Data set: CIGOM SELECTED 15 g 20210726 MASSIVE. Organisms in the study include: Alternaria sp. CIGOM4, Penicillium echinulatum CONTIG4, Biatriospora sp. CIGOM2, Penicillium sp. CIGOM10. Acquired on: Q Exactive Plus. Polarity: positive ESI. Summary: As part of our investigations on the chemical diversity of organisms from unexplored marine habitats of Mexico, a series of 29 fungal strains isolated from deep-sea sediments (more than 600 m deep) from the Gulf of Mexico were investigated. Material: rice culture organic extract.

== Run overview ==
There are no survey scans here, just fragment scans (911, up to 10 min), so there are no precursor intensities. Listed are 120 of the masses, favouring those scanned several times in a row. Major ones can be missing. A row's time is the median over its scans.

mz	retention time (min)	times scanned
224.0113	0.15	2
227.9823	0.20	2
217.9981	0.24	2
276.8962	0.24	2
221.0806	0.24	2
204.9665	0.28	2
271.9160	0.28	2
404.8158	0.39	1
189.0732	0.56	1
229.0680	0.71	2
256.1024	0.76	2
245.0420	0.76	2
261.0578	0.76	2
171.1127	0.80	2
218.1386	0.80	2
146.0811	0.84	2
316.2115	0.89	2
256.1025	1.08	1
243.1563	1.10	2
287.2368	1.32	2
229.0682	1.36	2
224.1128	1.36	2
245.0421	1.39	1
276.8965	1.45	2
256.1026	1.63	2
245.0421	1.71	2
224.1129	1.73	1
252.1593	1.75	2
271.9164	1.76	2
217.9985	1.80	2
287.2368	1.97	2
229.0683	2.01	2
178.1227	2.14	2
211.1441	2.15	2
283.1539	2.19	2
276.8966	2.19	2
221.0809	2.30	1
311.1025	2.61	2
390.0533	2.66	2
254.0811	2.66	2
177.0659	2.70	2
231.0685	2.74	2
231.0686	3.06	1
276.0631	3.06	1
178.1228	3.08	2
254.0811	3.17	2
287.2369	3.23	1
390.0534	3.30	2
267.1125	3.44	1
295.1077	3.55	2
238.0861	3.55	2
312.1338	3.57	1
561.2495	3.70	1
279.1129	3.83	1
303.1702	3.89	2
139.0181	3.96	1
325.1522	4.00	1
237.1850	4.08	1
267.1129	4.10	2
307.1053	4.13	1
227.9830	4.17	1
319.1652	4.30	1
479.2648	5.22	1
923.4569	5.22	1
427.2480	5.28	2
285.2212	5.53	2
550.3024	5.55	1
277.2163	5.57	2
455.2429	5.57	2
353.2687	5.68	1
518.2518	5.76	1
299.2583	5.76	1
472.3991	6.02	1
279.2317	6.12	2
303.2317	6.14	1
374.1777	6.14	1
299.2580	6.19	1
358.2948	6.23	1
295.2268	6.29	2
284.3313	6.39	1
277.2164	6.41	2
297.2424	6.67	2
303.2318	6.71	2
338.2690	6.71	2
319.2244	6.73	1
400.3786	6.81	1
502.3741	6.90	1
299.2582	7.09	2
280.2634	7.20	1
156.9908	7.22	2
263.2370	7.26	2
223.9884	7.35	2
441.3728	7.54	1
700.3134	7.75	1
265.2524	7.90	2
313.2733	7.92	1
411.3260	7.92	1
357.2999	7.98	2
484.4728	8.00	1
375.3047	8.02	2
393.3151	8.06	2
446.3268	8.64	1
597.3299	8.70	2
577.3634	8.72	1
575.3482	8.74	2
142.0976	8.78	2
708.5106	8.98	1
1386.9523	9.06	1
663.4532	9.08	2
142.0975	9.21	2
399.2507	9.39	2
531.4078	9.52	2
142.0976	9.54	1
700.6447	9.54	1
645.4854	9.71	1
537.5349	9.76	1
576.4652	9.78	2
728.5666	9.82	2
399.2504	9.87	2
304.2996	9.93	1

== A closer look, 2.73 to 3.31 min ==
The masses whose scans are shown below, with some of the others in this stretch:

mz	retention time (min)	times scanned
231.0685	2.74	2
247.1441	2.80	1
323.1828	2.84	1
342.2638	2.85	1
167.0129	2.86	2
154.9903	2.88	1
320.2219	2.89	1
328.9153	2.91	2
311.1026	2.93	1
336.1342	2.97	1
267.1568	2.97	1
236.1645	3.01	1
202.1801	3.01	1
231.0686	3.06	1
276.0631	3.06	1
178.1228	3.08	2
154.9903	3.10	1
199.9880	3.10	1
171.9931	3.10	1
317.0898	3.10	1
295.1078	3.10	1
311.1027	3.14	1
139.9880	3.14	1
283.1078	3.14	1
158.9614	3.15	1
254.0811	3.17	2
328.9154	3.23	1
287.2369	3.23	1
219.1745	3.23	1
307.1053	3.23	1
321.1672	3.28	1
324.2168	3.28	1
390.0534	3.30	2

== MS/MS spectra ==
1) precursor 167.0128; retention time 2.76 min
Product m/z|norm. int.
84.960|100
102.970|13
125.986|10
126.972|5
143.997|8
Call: Reads as inorganic or metal-containing ion.

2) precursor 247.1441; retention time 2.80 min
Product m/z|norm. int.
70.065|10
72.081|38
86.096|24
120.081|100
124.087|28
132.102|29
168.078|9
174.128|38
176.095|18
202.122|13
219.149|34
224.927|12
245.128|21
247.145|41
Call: Ion formula probably C14H19N2O2+. Class: Carboxylic acids and derivatives.
Peak assignments:
- m/z 70.065 C4H8N+ (C10H11NO2 lost)
- m/z 72.081 C4H10N+ (C10H9NO2 lost)
- m/z 86.096 C5H12N+ (C9H7NO2 lost)
- m/z 120.081 C8H10N+ (C6H9NO2 lost)
- m/z 132.102 C6H14NO2+ (C8H5N lost)
- m/z 174.128 C12H16N+ (C2H3NO2 lost)
- m/z 176.095 C10H12N2O+•
- m/z 202.122 C13H16NO+ (CH3NO lost)
- m/z 219.149 C13H19N2O+ (CO lost)
- m/z 247.145 C14H19N2O2+ (precursor)

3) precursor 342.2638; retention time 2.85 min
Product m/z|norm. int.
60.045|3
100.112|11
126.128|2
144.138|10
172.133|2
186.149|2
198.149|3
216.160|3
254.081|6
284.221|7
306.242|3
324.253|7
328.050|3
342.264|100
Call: Ion formula probably C19H36NO4+.
Peak assignments:
- m/z 60.045 C2H6NO+
- m/z 100.112 C6H14N+
- m/z 126.128 C8H16N+
- m/z 144.138 C8H18NO+ (C11H18O3 lost)
- m/z 172.133 C9H18NO2+ (C10H18O2 lost)
- m/z 186.149 C10H20NO2+ (C9H16O2 lost)
- m/z 198.149 C11H20NO2+ (C8H16O2 lost)
- m/z 216.160 C11H22NO3+ (C8H14O lost)
- m/z 284.221 C16H30NO3+ (C3H6O lost)
- m/z 306.242 C19H32NO2+ (2 H2O lost)
- m/z 324.253 C19H34NO3+ (H2O lost)
- m/z 342.264 C19H36NO4+ (precursor)

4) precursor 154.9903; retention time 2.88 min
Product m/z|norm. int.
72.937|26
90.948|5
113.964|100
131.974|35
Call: Reads as inorganic or metal-containing ion.

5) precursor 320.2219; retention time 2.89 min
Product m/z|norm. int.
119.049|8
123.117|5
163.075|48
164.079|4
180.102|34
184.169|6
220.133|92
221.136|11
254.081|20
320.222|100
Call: Ion C19H30NO3+, likely [M+H]+ of C19H29NO3; structure open.
Candidates for C19H29NO3 [M+H]+, with the chance of each:
- Cc1ccc(C(=O)OCCN2C(C)(C)CC(O)CC2(C)C)cc1 (in silico): 0.15
- other: 0.85
Peak assignments:
- m/z 119.049 C8H7O+
- m/z 123.117 C9H15+ (C10H15NO3 lost)
- m/z 163.075 C10H11O2+ (C9H19NO lost)
- m/z 180.102 C10H14NO2+ (C9H16O lost)
- m/z 184.169 C11H22NO+ (C8H8O2 lost)
- m/z 220.133 C13H18NO2+ (C6H12O lost)
- m/z 320.222 C19H30NO3+ (precursor)

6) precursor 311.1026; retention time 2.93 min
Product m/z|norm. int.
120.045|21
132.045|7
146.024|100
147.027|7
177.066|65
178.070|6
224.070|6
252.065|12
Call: C17H14N2O4, seen as [M+H]+. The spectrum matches Cyclopenol, CN1C(=O)c2ccccc2NC(=O)C12OC2c1cccc(O)c1 (MSI level 2).
Peak assignments:
- m/z 120.045 C7H6NO+ (C10H9NO3 lost)
- m/z 132.045 C8H6NO+ (C9H9NO3 lost)
- m/z 177.066 C9H9N2O2+ (C8H6O2 lost)
- m/z 224.070 C14H10NO2+ (C3H5NO2 lost)
- m/z 252.065 C15H10NO3+ (C2H5NO lost)

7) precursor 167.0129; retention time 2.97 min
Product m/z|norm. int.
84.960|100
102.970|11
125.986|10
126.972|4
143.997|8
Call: Reads as inorganic or metal-containing ion.

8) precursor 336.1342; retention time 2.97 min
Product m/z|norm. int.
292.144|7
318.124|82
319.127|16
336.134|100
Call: Ion C19H18N3O3+, likely [M+H]+ of C19H17N3O3; structure open.
Peak assignments:
- m/z 292.144 C18H18N3O+ (CO2 lost)
- m/z 318.124 C19H16N3O2+ (H2O lost)
- m/z 336.134 C19H18N3O3+ (precursor)

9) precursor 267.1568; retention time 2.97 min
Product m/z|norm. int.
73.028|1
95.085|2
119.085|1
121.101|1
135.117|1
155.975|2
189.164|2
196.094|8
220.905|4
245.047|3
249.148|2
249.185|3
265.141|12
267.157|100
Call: Ion formula probably C13H24NaO4+.

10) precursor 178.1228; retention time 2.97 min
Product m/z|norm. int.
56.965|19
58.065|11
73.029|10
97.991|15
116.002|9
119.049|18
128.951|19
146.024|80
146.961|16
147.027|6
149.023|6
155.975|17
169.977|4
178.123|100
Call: Ion formula probably C11H16NO+. A better scan would help confirm this. Some main peaks are unassigned, so the spectrum may be mixed.

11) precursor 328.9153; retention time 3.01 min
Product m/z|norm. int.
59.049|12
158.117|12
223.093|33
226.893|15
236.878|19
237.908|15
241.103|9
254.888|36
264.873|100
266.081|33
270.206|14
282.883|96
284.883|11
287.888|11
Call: Reads as inorganic or metal-containing ion.

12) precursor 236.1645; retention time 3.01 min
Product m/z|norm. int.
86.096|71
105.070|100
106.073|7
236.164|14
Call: Ion C14H22NO2+, likely [M+H]+ of C14H21NO2; structure open. Class: Carboxylic acids and derivatives.
Peak assignments:
- m/z 86.096 C5H12N+ (C9H10O2 lost)
- m/z 105.070 C8H9+ (C6H13NO2 lost)
- m/z 236.164 C14H22NO2+ (precursor)

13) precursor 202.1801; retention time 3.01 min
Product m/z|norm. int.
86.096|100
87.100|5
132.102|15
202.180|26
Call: Ion C11H24NO2+, likely [M+H]+ of C11H23NO2; structure open. Class: Carboxylic acids and derivatives.
Peak assignments:
- m/z 86.096 C5H12N+ (C6H12O2 lost)
- m/z 132.102 C6H14NO2+ (C5H10 lost)
- m/z 202.180 C11H24NO2+ (precursor)

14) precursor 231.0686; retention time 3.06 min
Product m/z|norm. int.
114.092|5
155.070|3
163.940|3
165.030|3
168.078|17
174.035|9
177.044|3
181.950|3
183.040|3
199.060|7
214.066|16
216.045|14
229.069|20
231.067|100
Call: Low-mass fragments fit 155.070 C8H11O3+.

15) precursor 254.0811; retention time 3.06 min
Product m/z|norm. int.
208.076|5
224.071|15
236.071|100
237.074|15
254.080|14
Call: Ion C15H12NO3+, likely [M+H]+ of C15H11NO3; structure open.
Candidates for C15H11NO3 [M+H]+, with the chance of each:
- 1-amino-2-(hydroxymethyl)anthracene-9,10-dione, Nc1c(CO)ccc2c1C(=O)c1ccccc1C2=O: 0.26
- 2-[4-(hydroxymethyl)phenyl]-1-oxidoindol-1-ium-3-one, O=C1C(c2ccc(CO)cc2)=[N+]([O-])c2ccccc21: 0.04
- other: 0.70
Peak assignments:
- m/z 208.076 C14H10NO+ (CH2O2 lost)
- m/z 224.071 C14H10NO2+ (CH2O lost)
- m/z 236.071 C15H10NO2+ (H2O lost)
- m/z 254.080 C15H12NO3+ (precursor)

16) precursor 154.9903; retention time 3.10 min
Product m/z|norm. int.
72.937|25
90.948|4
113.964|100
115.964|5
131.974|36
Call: Reads as inorganic or metal-containing ion.

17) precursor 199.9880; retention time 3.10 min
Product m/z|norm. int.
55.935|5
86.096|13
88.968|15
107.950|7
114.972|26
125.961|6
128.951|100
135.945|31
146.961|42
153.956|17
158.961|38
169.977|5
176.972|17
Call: Reads as inorganic or metal-containing ion.

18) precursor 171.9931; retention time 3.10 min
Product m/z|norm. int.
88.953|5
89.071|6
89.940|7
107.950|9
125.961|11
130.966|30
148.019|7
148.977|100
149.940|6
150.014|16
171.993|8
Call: Reads as inorganic or metal-containing ion.

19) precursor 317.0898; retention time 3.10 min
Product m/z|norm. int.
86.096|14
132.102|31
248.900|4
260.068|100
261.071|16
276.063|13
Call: Tentatively cyclopenin, CN1C(=O)c2ccccc2N=C(O)C12OC2c1ccccc1 or a related isomer (C17H14N2O3, [M+Na]+). Another ion of the same compound would help confirm this.
Peak assignments:
- m/z 260.068 C15H11NNaO2+ (C2H3NO lost)
- m/z 276.063 C15H11NNaO3+ (C2H3N lost)

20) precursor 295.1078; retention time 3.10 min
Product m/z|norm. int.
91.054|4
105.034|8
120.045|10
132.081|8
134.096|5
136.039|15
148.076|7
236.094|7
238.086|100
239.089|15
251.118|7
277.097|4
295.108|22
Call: Appears at about the same time as scan 19, and the two masses fit one molecule, C17H14N2O3, as [M+Na]+ there and [M+H]+ here. Likely cyclopenin, CN1C(=O)c2ccccc2N=C(O)C12OC2c1ccccc1 or a close isomer (C17H14N2O3, [M+H]+).
Candidates for C17H14N2O3 [M+H]+, with the chance of each:
- cyclopenin, CN1C(=O)c2ccccc2N=C(O)C12OC2c1ccccc1: 0.46
- 7-hydroxy-3,10-dehydrocyclopeptine, CN1C(=O)c2cc(O)ccc2NC(=O)C1=Cc1ccccc1: 0.25
- CN1C(=O)c2ccccc2NC(=O)C1=Cc1cccc(O)c1: 0.05
- other: 0.24
Peak assignments:
- m/z 91.054 C7H7+
- m/z 105.034 C7H5O+ (C10H10N2O2 lost)
- m/z 120.045 C7H6NO+ (C10H9NO2 lost)
- m/z 132.081 C9H10N+ (C8H5NO3 lost)
- m/z 136.039 C7H6NO2+ (C10H9NO lost)
- m/z 148.076 C9H10NO+ (C8H5NO2 lost)
- m/z 238.086 C15H12NO2+ (C2H3NO lost)
- m/z 251.118 C16H15N2O+ (CO2 lost)
- m/z 277.097 C17H13N2O2+ (H2O lost)
- m/z 295.108 C17H15N2O3+ (precursor)

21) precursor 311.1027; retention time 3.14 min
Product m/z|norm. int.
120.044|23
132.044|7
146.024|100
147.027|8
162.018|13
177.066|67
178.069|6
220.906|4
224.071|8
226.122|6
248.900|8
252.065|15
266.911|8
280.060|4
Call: C17H14N2O4, [M+H]+: Cyclopenol or an isomer (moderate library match). CN1C(=O)c2ccccc2NC(=O)C12OC2c1cccc(O)c1. Class: Benzodiazepines.
Peak assignments:
- m/z 120.044 C7H6NO+ (C10H9NO3 lost)
- m/z 132.044 C8H6NO+ (C9H9NO3 lost)
- m/z 177.066 C9H9N2O2+ (C8H6O2 lost)
- m/z 224.071 C14H10NO2+ (C3H5NO2 lost)
- m/z 252.065 C15H10NO3+ (C2H5NO lost)
- m/z 280.060 C16H10NO4+ (CH5N lost)

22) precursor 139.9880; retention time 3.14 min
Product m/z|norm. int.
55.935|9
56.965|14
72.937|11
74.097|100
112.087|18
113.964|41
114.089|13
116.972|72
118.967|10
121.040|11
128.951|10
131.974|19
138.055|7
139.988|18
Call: Reads as inorganic or metal-containing ion.

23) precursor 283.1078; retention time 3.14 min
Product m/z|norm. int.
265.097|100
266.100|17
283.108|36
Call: Ion C16H15N2O3+, likely [M+H]+ of C16H14N2O3; structure open.
Candidates for C16H14N2O3 [M+H]+, with the chance of each:
- Saphenic acid methyl ester, COC(=O)c1cccc2nc3c(C(C)O)cccc3nc12: 0.28
- other: 0.72
Peak assignments:
- m/z 265.097 C16H13N2O2+ (H2O lost)
- m/z 283.108 C16H15N2O3+ (precursor)

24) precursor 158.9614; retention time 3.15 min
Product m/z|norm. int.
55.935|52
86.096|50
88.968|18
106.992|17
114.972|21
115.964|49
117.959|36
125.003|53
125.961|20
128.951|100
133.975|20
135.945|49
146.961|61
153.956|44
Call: Reads as salt cluster ion.

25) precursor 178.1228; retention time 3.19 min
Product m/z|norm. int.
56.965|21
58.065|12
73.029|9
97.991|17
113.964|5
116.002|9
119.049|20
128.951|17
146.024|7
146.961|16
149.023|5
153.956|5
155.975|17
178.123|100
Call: Ion formula probably C11H16NO+.

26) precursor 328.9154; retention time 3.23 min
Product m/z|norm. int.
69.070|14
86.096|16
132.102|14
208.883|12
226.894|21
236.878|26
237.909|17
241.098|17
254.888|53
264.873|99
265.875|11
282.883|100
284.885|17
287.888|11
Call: Reads as inorganic or metal-containing ion.

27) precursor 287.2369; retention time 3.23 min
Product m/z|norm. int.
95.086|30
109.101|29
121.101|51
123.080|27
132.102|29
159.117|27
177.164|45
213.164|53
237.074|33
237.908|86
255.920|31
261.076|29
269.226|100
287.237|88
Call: Losses from the precursor: H2O to 269.226. Low-mass fragments fit 159.117 C12H15+, 123.080 C8H11O+, 121.101 C9H13+, 109.101 C8H13+, 95.086 C7H11+.

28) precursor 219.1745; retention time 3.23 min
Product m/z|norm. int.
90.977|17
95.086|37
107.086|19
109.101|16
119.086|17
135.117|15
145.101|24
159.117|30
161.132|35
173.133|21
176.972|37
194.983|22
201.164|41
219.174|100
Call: Composition C15H23O+; not identified further.
Peak assignments:
- m/z 95.086 C7H11+ (C8H12O lost)
- m/z 107.086 C8H11+ (C7H12O lost)
- m/z 109.101 C8H13+ (C7H10O lost)
- m/z 119.086 C9H11+ (C6H12O lost)
- m/z 135.117 C10H15+ (C5H8O lost)
- m/z 145.101 C11H13+ (C4H10O lost)
- m/z 159.117 C12H15+ (C3H8O lost)
- m/z 161.132 C12H17+ (C3H6O lost)
- m/z 173.133 C13H17+ (C2H6O lost)
- m/z 201.164 C15H21+ (H2O lost)
- m/z 219.174 C15H23O+ (precursor)

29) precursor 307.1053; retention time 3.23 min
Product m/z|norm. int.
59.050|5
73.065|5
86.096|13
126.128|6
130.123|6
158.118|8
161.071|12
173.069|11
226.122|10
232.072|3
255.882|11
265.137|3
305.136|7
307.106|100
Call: Low-mass fragments fit 158.118 C8H16NO2+, 130.123 C7H16NO+, 126.128 C8H16N+, 86.096 C5H12N+, 73.065 C4H9O+, 59.050 C3H7O+. Often a marker: 86.096 (leucine or isoleucine immonium); isomers are possible.

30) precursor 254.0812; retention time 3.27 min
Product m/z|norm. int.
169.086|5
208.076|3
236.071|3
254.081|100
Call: Ion C15H12NO3+, likely [M+H]+ of C15H11NO3; structure open.
Candidates for C15H11NO3 [M+H]+, with the chance of each:
- Cridanimod, O=C(O)Cn1c2ccccc2c(=O)c2ccccc21: 0.34
- 4b,9b-dihydroxy-5H-indeno[1,2-b]indol-10-one, O=C1c2ccccc2C2(O)Nc3ccccc3C12O: 0.04
- other: 0.62
Peak assignments:
- m/z 208.076 C14H10NO+ (CH2O2 lost)
- m/z 236.071 C15H10NO2+ (H2O lost)
- m/z 254.081 C15H12NO3+ (precursor)

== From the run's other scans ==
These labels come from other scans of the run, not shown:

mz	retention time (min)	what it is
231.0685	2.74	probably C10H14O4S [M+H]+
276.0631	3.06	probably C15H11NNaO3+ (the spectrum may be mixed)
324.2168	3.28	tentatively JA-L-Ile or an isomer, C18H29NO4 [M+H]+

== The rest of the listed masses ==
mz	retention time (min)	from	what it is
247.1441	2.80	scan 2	tentatively C14H19N2O2+
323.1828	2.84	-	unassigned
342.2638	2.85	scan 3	tentatively C19H36NO4+
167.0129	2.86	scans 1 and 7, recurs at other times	probably an inorganic or metal-containing ion (perhaps background, or a peak's tail)
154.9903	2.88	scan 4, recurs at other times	probably an inorganic or metal-containing ion (perhaps background, or a peak's tail)
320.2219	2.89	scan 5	probably C19H29NO3 [M+H]+
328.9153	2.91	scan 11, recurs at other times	probably an inorganic or metal-containing ion (perhaps background, or a peak's tail)
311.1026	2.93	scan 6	putatively Cyclopenol, C17H14N2O4 [M+H]+
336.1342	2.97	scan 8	probably C19H17N3O3 [M+H]+
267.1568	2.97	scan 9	tentatively C13H24NaO4+
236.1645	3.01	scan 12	probably C14H21NO2 [M+H]+
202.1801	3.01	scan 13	probably C11H23NO2 [M+H]+
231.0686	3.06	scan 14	unassigned
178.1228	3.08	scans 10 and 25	tentatively C11H16NO+ (the spectrum may be mixed)
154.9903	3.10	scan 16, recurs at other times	probably an inorganic or metal-containing ion (perhaps background, or a peak's tail)
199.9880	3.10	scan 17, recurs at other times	probably an inorganic or metal-containing ion (perhaps background, or a peak's tail)
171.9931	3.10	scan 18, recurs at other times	probably an inorganic or metal-containing ion (perhaps background, or a peak's tail)
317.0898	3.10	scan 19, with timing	probably [M+Na]+ of the molecule that gives 295.1078 (likely cyclopenin or an isomer)
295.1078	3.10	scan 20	likely cyclopenin or an isomer, C17H14N2O3 [M+H]+
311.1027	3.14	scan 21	tentatively Cyclopenol or an isomer, C17H14N2O4 [M+H]+
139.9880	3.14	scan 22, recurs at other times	probably an inorganic or metal-containing ion (perhaps background, or a peak's tail)
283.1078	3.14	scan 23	probably C16H14N2O3 [M+H]+
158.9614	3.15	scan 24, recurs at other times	probably a salt cluster ion (perhaps background, or a peak's tail)
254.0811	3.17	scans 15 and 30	probably C15H11NO3 [M+H]+
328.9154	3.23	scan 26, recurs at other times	probably an inorganic or metal-containing ion (perhaps background, or a peak's tail)
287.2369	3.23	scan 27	unassigned
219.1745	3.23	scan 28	C15H23O+
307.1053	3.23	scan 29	unassigned
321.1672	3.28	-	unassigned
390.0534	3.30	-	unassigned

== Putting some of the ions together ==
- At 3.10 min, 2 masses probably come from one molecule, likely cyclopenin or an isomer (C17H14N2O3): 295.1078 [M+H]+ and 317.0898 [M+Na]+.